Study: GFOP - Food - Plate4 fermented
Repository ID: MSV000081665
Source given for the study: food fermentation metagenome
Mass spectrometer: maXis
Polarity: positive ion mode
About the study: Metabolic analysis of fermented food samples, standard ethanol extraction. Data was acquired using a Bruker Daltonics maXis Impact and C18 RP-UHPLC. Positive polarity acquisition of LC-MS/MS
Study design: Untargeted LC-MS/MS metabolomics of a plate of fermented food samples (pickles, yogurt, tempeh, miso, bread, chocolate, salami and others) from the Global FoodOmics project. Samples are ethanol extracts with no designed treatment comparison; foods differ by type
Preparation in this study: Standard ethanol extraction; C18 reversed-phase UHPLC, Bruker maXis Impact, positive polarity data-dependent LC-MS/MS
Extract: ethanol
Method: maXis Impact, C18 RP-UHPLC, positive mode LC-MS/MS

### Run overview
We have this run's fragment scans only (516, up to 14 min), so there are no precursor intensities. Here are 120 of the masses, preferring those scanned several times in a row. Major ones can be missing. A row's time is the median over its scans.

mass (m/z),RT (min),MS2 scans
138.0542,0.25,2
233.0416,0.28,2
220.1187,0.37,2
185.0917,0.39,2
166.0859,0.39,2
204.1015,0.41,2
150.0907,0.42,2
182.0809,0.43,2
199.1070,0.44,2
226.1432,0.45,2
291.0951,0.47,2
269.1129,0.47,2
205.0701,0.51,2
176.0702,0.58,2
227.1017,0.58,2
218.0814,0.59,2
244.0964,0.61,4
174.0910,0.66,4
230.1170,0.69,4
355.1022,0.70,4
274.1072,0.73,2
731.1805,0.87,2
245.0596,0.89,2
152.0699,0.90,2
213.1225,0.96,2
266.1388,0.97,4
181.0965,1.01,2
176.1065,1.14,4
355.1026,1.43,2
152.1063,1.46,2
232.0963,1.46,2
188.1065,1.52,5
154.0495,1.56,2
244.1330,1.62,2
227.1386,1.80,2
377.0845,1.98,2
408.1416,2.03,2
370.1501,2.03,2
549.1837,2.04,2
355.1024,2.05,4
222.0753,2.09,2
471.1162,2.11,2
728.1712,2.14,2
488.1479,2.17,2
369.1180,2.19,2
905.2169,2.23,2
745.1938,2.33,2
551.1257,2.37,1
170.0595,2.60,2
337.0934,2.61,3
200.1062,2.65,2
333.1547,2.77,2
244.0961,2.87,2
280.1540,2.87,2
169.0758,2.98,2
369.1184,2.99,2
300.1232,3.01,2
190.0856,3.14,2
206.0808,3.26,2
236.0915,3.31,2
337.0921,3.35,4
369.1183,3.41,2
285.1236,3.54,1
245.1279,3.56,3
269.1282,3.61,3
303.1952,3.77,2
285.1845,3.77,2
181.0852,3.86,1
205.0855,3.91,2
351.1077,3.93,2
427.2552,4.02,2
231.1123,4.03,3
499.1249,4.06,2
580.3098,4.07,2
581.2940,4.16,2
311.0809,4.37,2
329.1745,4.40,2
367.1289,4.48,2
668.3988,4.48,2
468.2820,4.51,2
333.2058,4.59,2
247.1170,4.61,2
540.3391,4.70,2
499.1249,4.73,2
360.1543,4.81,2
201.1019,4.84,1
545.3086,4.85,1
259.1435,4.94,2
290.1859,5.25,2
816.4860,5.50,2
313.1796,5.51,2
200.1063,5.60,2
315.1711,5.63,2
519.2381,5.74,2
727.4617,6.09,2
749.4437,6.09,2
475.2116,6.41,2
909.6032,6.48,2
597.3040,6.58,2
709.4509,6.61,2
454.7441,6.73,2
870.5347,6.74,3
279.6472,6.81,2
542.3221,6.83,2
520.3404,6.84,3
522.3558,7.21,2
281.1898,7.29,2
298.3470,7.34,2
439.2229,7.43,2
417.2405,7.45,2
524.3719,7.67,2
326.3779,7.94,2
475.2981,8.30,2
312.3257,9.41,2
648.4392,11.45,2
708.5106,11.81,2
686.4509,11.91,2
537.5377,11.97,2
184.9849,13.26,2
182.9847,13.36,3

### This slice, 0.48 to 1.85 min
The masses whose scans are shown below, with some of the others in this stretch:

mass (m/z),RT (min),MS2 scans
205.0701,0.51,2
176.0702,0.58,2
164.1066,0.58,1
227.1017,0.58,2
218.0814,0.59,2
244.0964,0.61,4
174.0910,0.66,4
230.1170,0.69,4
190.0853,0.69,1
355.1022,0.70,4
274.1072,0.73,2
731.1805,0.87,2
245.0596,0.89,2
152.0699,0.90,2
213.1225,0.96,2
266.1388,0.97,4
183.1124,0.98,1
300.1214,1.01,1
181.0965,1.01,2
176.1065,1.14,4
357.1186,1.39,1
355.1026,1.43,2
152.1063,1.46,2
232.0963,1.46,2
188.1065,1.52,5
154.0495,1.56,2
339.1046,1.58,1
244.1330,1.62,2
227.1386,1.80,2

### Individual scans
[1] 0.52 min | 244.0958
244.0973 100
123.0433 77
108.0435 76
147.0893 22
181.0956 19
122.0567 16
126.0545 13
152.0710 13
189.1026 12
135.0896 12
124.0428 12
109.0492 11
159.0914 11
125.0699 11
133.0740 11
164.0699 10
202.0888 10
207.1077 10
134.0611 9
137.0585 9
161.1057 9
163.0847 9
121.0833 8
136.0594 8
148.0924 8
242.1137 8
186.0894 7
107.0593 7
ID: Likely formula C14H13NO3 ([M+H]+, ion C14H14NO3+).
Peak formulas, by exact mass: m/z 244.0973 precursor | m/z 186.0894 C12H12NO+ (loss of C2H2O2) | m/z 164.0699 C9H10NO2+ (loss of C5H4O) | m/z 152.0710 C8H10NO2+ (loss of C6H4O) | m/z 137.0585 C8H9O2+ | m/z 126.0545 C6H8NO2+ | m/z 123.0433 C7H7O2+ | m/z 108.0435 C6H6NO+

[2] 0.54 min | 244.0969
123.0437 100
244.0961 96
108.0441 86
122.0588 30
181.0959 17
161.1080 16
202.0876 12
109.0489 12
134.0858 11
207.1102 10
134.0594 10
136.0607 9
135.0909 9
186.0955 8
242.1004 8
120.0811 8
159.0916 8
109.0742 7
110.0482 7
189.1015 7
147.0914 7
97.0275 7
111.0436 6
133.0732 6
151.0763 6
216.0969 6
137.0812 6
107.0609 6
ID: Likely formula C14H13NO3 ([M+H]+, ion C14H14NO3+).
Peak formulas, by exact mass: m/z 244.0961 precursor | m/z 134.0594 C8H8NO+ | m/z 123.0437 C7H7O2+ | m/z 122.0588 C7H8NO+ | m/z 120.0811 C8H10N+ | m/z 111.0436 C6H7O2+ | m/z 108.0441 C6H6NO+ | m/z 97.0275 C5H5O2+

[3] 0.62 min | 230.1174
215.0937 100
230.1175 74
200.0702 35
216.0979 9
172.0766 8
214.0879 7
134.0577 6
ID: Ion formula probably C14H16NO2+. This spectrum alone may not be enough to confirm it.
Peak formulas, by exact mass: m/z 230.1175 precursor | m/z 215.0937 C13H13NO2+• | m/z 200.0702 C12H10NO2+ (loss of C2H6)

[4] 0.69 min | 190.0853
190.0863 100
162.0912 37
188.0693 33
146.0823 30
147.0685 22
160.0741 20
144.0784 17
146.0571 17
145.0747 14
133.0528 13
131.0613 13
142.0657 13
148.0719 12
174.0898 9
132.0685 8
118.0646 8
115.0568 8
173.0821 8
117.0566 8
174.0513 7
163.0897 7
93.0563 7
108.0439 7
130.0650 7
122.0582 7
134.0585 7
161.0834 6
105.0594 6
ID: Likely formula C11H11NO2 ([M+H]+, ion C11H12NO2+).

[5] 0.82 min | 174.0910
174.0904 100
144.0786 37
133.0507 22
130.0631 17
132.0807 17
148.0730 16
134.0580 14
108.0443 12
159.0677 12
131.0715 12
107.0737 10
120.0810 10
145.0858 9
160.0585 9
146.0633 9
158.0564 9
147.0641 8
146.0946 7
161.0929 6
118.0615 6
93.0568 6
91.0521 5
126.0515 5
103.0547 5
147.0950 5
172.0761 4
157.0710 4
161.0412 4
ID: Likely formula C11H11NO ([M+H]+, ion C11H12NO+).

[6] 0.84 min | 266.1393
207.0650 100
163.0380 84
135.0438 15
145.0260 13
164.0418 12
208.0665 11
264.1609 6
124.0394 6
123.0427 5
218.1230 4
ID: [M]+ of C14H20NO4; best candidate, uncertain: Caffeoylcholine, C[N+](C)(C)CCOC(=O)C=Cc1ccc(O)c(O)c1. Class: Cinnamic acids and derivatives.
Chance of each structure for C14H20NO4 [M]+: Caffeoylcholine, C[N+](C)(C)CCOC(=O)C=Cc1ccc(O)c(O)c1: 0.68 | something else: 0.32
Peak formulas, by exact mass: m/z 207.0650 C11H11O4+ (loss of C3H9N) | m/z 163.0380 C9H7O3+ | m/z 135.0438 C8H7O2+ | m/z 124.0394 C6H6NO2+ | m/z 123.0427 C7H7O2+

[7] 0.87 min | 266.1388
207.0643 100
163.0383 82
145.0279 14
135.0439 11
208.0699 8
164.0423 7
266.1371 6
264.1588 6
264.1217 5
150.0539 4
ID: [M]+ of C14H20NO4; best candidate, uncertain: Caffeoylcholine, C[N+](C)(C)CCOC(=O)C=Cc1ccc(O)c(O)c1. Class: Cinnamic acids and derivatives.
Chance of each structure for C14H20NO4 [M]+: Caffeoylcholine, C[N+](C)(C)CCOC(=O)C=Cc1ccc(O)c(O)c1: 0.69 | something else: 0.31
Peak formulas, by exact mass: m/z 266.1371 precursor | m/z 207.0643 C11H11O4+ (loss of C3H9N) | m/z 163.0383 C9H7O3+ | m/z 150.0539 C8H8NO2+ | m/z 145.0279 C9H5O2+ | m/z 135.0439 C8H7O2+

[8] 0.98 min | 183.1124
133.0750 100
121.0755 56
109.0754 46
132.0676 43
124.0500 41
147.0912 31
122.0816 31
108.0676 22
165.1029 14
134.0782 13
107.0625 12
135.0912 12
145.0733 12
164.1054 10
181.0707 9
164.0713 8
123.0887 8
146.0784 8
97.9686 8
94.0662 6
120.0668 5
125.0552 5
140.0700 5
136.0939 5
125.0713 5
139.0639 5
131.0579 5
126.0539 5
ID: Precursor loses 2 H2O to 147.0912. Ranked ion formulas (unconfirmed): C9H15N2O2+, score 0.83. The first would be C9H14N2O2 as [M+H]+. If C9H15N2O2+: peaks explained: 147.0912 C9H11N2+, 140.0700 C7H10NO2+, 135.0912 C8H11N2+, 133.0750 C8H9N2+, 125.0713 C6H9N2O+, 121.0755 C7H9N2+, 109.0754 C6H9N2+.

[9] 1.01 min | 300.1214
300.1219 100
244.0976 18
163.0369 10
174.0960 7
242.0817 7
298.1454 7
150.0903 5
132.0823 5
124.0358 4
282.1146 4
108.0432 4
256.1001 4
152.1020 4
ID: Ion formula probably C15H19NNaO4+. This ion alone may not settle the call.
Peak formulas, by exact mass: m/z 300.1219 precursor | m/z 244.0976 C14H14NO3+ | m/z 163.0369 C7H8NaO3+ | m/z 150.0903 C9H12NO+ | m/z 124.0358 C4H7NNaO2+ | m/z 108.0432 C6H6NO+

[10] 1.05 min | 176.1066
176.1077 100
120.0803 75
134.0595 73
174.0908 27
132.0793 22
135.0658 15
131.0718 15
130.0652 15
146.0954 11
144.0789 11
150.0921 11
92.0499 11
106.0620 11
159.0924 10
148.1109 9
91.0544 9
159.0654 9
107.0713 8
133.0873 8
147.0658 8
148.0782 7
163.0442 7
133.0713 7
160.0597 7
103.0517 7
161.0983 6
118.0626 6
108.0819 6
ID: Likely formula C11H13NO ([M+H]+, ion C11H14NO+).
Peak formulas, by exact mass: m/z 176.1077 precursor | m/z 148.1109 C10H14N+ (loss of CO) | m/z 146.0954 C10H12N+ (loss of CH2O) | m/z 134.0595 C8H8NO+ (loss of C3H6) | m/z 132.0793 C9H10N+ (loss of C2H4O) | m/z 131.0718 C9H9N+• | m/z 130.0652 C9H8N+ (loss of C2H6O) | m/z 120.0803 C8H10N+ (loss of C3H4O) | m/z 107.0713 C7H9N+• | m/z 92.0499 C6H6N+ (loss of C5H8O) | m/z 91.0544 C7H7+ (loss of C4H7NO)

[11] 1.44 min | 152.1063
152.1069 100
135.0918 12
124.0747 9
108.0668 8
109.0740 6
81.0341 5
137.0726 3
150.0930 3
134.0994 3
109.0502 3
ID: Ion formula probably C9H14NO+. A better scan would help confirm this.

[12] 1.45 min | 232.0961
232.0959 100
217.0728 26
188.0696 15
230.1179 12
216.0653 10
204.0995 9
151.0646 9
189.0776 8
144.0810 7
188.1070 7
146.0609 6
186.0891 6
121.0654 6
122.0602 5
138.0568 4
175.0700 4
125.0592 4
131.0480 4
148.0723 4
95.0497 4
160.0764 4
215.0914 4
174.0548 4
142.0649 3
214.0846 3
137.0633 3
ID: Likely formula C13H13NO3 ([M+H]+, ion C13H14NO3+).
Peak formulas, by exact mass: m/z 232.0959 precursor | m/z 217.0728 C12H11NO3+• | m/z 216.0653 C12H10NO3+ (loss of CH4) | m/z 214.0846 C13H12NO2+ (loss of H2O) | m/z 189.0776 C11H11NO2+• | m/z 188.1070 C12H14NO+ (loss of CO2) | m/z 188.0696 C11H10NO2+ (loss of C2H4O) | m/z 174.0548 C10H8NO2+ (loss of C3H6O) | m/z 144.0810 C10H10N+ (loss of C3H4O3) | m/z 142.0649 C10H8N+ (loss of C3H6O3) | m/z 131.0480 C9H7O+ | m/z 125.0592 C7H9O2+ | m/z 122.0602 C7H8NO+ | m/z 121.0654 C8H9O+ | m/z 95.0497 C6H7O+

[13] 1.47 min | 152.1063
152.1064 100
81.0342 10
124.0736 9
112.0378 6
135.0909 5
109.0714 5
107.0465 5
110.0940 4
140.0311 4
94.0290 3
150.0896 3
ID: Likely formula C9H13NO ([M+H]+, ion C9H14NO+).

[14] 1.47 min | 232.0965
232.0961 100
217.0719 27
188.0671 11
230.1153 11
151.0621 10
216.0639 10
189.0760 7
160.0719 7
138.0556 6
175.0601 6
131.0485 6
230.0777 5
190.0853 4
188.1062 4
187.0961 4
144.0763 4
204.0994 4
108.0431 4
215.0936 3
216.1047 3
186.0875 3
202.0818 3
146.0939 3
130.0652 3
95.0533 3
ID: Likely formula C13H13NO3 ([M+H]+, ion C13H14NO3+).
Peak formulas, by exact mass: m/z 232.0961 precursor | m/z 217.0719 C12H11NO3+• | m/z 216.0639 C12H10NO3+ (loss of CH4) | m/z 215.0936 C13H13NO2+• | m/z 190.0853 C11H12NO2+ (loss of C2H2O) | m/z 188.1062 C12H14NO+ (loss of CO2) | m/z 151.0621 C8H9NO2+• | m/z 138.0556 C7H8NO2+ (loss of C6H6O) | m/z 131.0485 C9H7O+ | m/z 130.0652 C9H8N+ | m/z 108.0431 C6H6NO+

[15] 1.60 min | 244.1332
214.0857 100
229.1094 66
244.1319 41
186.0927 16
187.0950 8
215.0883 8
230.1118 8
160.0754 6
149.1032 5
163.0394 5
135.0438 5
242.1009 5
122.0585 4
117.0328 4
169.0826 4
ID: Likely formula C15H17NO2 ([M+H]+, ion C15H18NO2+).
Chance of each structure for C15H17NO2 [M+H]+: 5,8-dimethoxy-1,2,3,4-tetrahydroacridine, COc1ccc(OC)c2nc3c(cc12)CCCC3: 0.13 | something else: 0.87
Peak formulas, by exact mass: m/z 244.1319 precursor | m/z 229.1094 C14H15NO2+• | m/z 214.0857 C13H12NO2+ (loss of C2H6) | m/z 160.0754 C10H10NO+ (loss of C5H8O) | m/z 135.0438 C8H7O2+ | m/z 122.0585 C7H8NO+ | m/z 117.0328 C8H5O+

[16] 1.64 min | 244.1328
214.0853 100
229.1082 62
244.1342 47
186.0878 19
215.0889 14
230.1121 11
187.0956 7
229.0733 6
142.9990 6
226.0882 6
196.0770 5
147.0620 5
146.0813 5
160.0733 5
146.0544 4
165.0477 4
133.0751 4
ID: Ranked ion formulas (unconfirmed): C15H18NO2+, score 0.29.

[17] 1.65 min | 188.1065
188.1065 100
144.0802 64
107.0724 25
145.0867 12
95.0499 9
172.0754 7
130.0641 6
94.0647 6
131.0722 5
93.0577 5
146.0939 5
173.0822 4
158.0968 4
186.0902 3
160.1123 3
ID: Ion formula C12H14NO+; adduct and structure open. Class: Pyridines and derivatives.
Peak formulas, by exact mass: m/z 188.1065 precursor | m/z 172.0754 C11H10NO+ (loss of CH4) | m/z 160.1123 C11H14N+ (loss of CO) | m/z 158.0968 C11H12N+ (loss of CH2O) | m/z 144.0802 C10H10N+ (loss of C2H4O) | m/z 130.0641 C9H8N+ (loss of C3H6O) | m/z 107.0724 C7H9N+• | m/z 95.0499 C6H7O+ (loss of C6H7N) | m/z 94.0647 C6H8N+ (loss of C6H6O)

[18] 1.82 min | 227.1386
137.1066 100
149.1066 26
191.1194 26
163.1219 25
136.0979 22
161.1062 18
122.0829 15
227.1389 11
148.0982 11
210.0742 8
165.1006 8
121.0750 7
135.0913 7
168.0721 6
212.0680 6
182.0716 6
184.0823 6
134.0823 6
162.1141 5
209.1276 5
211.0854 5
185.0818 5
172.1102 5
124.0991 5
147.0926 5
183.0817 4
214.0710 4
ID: Likely formula C11H18N2O3 ([M+H]+, ion C11H19N2O3+). Class: Diazines.
Peak formulas, by exact mass: m/z 227.1389 precursor | m/z 209.1276 C11H17N2O2+ (loss of H2O) | m/z 165.1006 C9H13N2O+ (loss of C2H6O2) | m/z 163.1219 C10H15N2+ (loss of CH2O2 + H2O) | m/z 161.1062 C10H13N2+ | m/z 149.1066 C9H13N2+ (loss of C2H6O3) | m/z 148.0982 C9H12N2+• | m/z 137.1066 C8H13N2+ (loss of C3H6O3) | m/z 136.0979 C8H12N2+• | m/z 135.0913 C8H11N2+ (loss of C3H8O3) | m/z 122.0829 C7H10N2+• | m/z 121.0750 C7H9N2+

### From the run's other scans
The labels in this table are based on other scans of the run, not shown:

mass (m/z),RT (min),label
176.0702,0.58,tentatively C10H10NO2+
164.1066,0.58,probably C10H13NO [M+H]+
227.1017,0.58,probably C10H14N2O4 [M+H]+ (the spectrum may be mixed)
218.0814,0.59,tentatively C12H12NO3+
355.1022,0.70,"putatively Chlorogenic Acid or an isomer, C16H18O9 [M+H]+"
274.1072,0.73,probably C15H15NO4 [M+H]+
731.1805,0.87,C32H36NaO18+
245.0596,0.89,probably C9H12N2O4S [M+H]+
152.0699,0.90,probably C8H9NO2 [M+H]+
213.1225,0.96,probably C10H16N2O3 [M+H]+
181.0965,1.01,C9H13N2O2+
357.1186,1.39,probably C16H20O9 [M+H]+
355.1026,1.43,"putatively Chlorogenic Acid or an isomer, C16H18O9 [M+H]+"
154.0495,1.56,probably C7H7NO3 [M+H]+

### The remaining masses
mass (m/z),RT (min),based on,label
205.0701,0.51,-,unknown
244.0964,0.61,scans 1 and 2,probably C14H13NO3 [M+H]+
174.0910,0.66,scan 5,probably C11H11NO [M+H]+
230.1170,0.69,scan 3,tentatively C14H16NO2+
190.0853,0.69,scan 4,probably C11H11NO2 [M+H]+
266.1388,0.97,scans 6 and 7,"tentatively Caffeoylcholine, C14H20NO4 [M]+"
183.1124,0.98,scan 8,unknown
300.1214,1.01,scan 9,tentatively C15H19NNaO4+
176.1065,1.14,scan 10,probably C11H13NO [M+H]+
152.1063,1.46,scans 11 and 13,probably C9H13NO [M+H]+
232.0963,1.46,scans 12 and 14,probably C13H13NO3 [M+H]+
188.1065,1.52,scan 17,C12H14NO+
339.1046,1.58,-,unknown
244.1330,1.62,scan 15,probably C15H17NO2 [M+H]+
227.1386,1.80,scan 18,probably C11H18N2O3 [M+H]+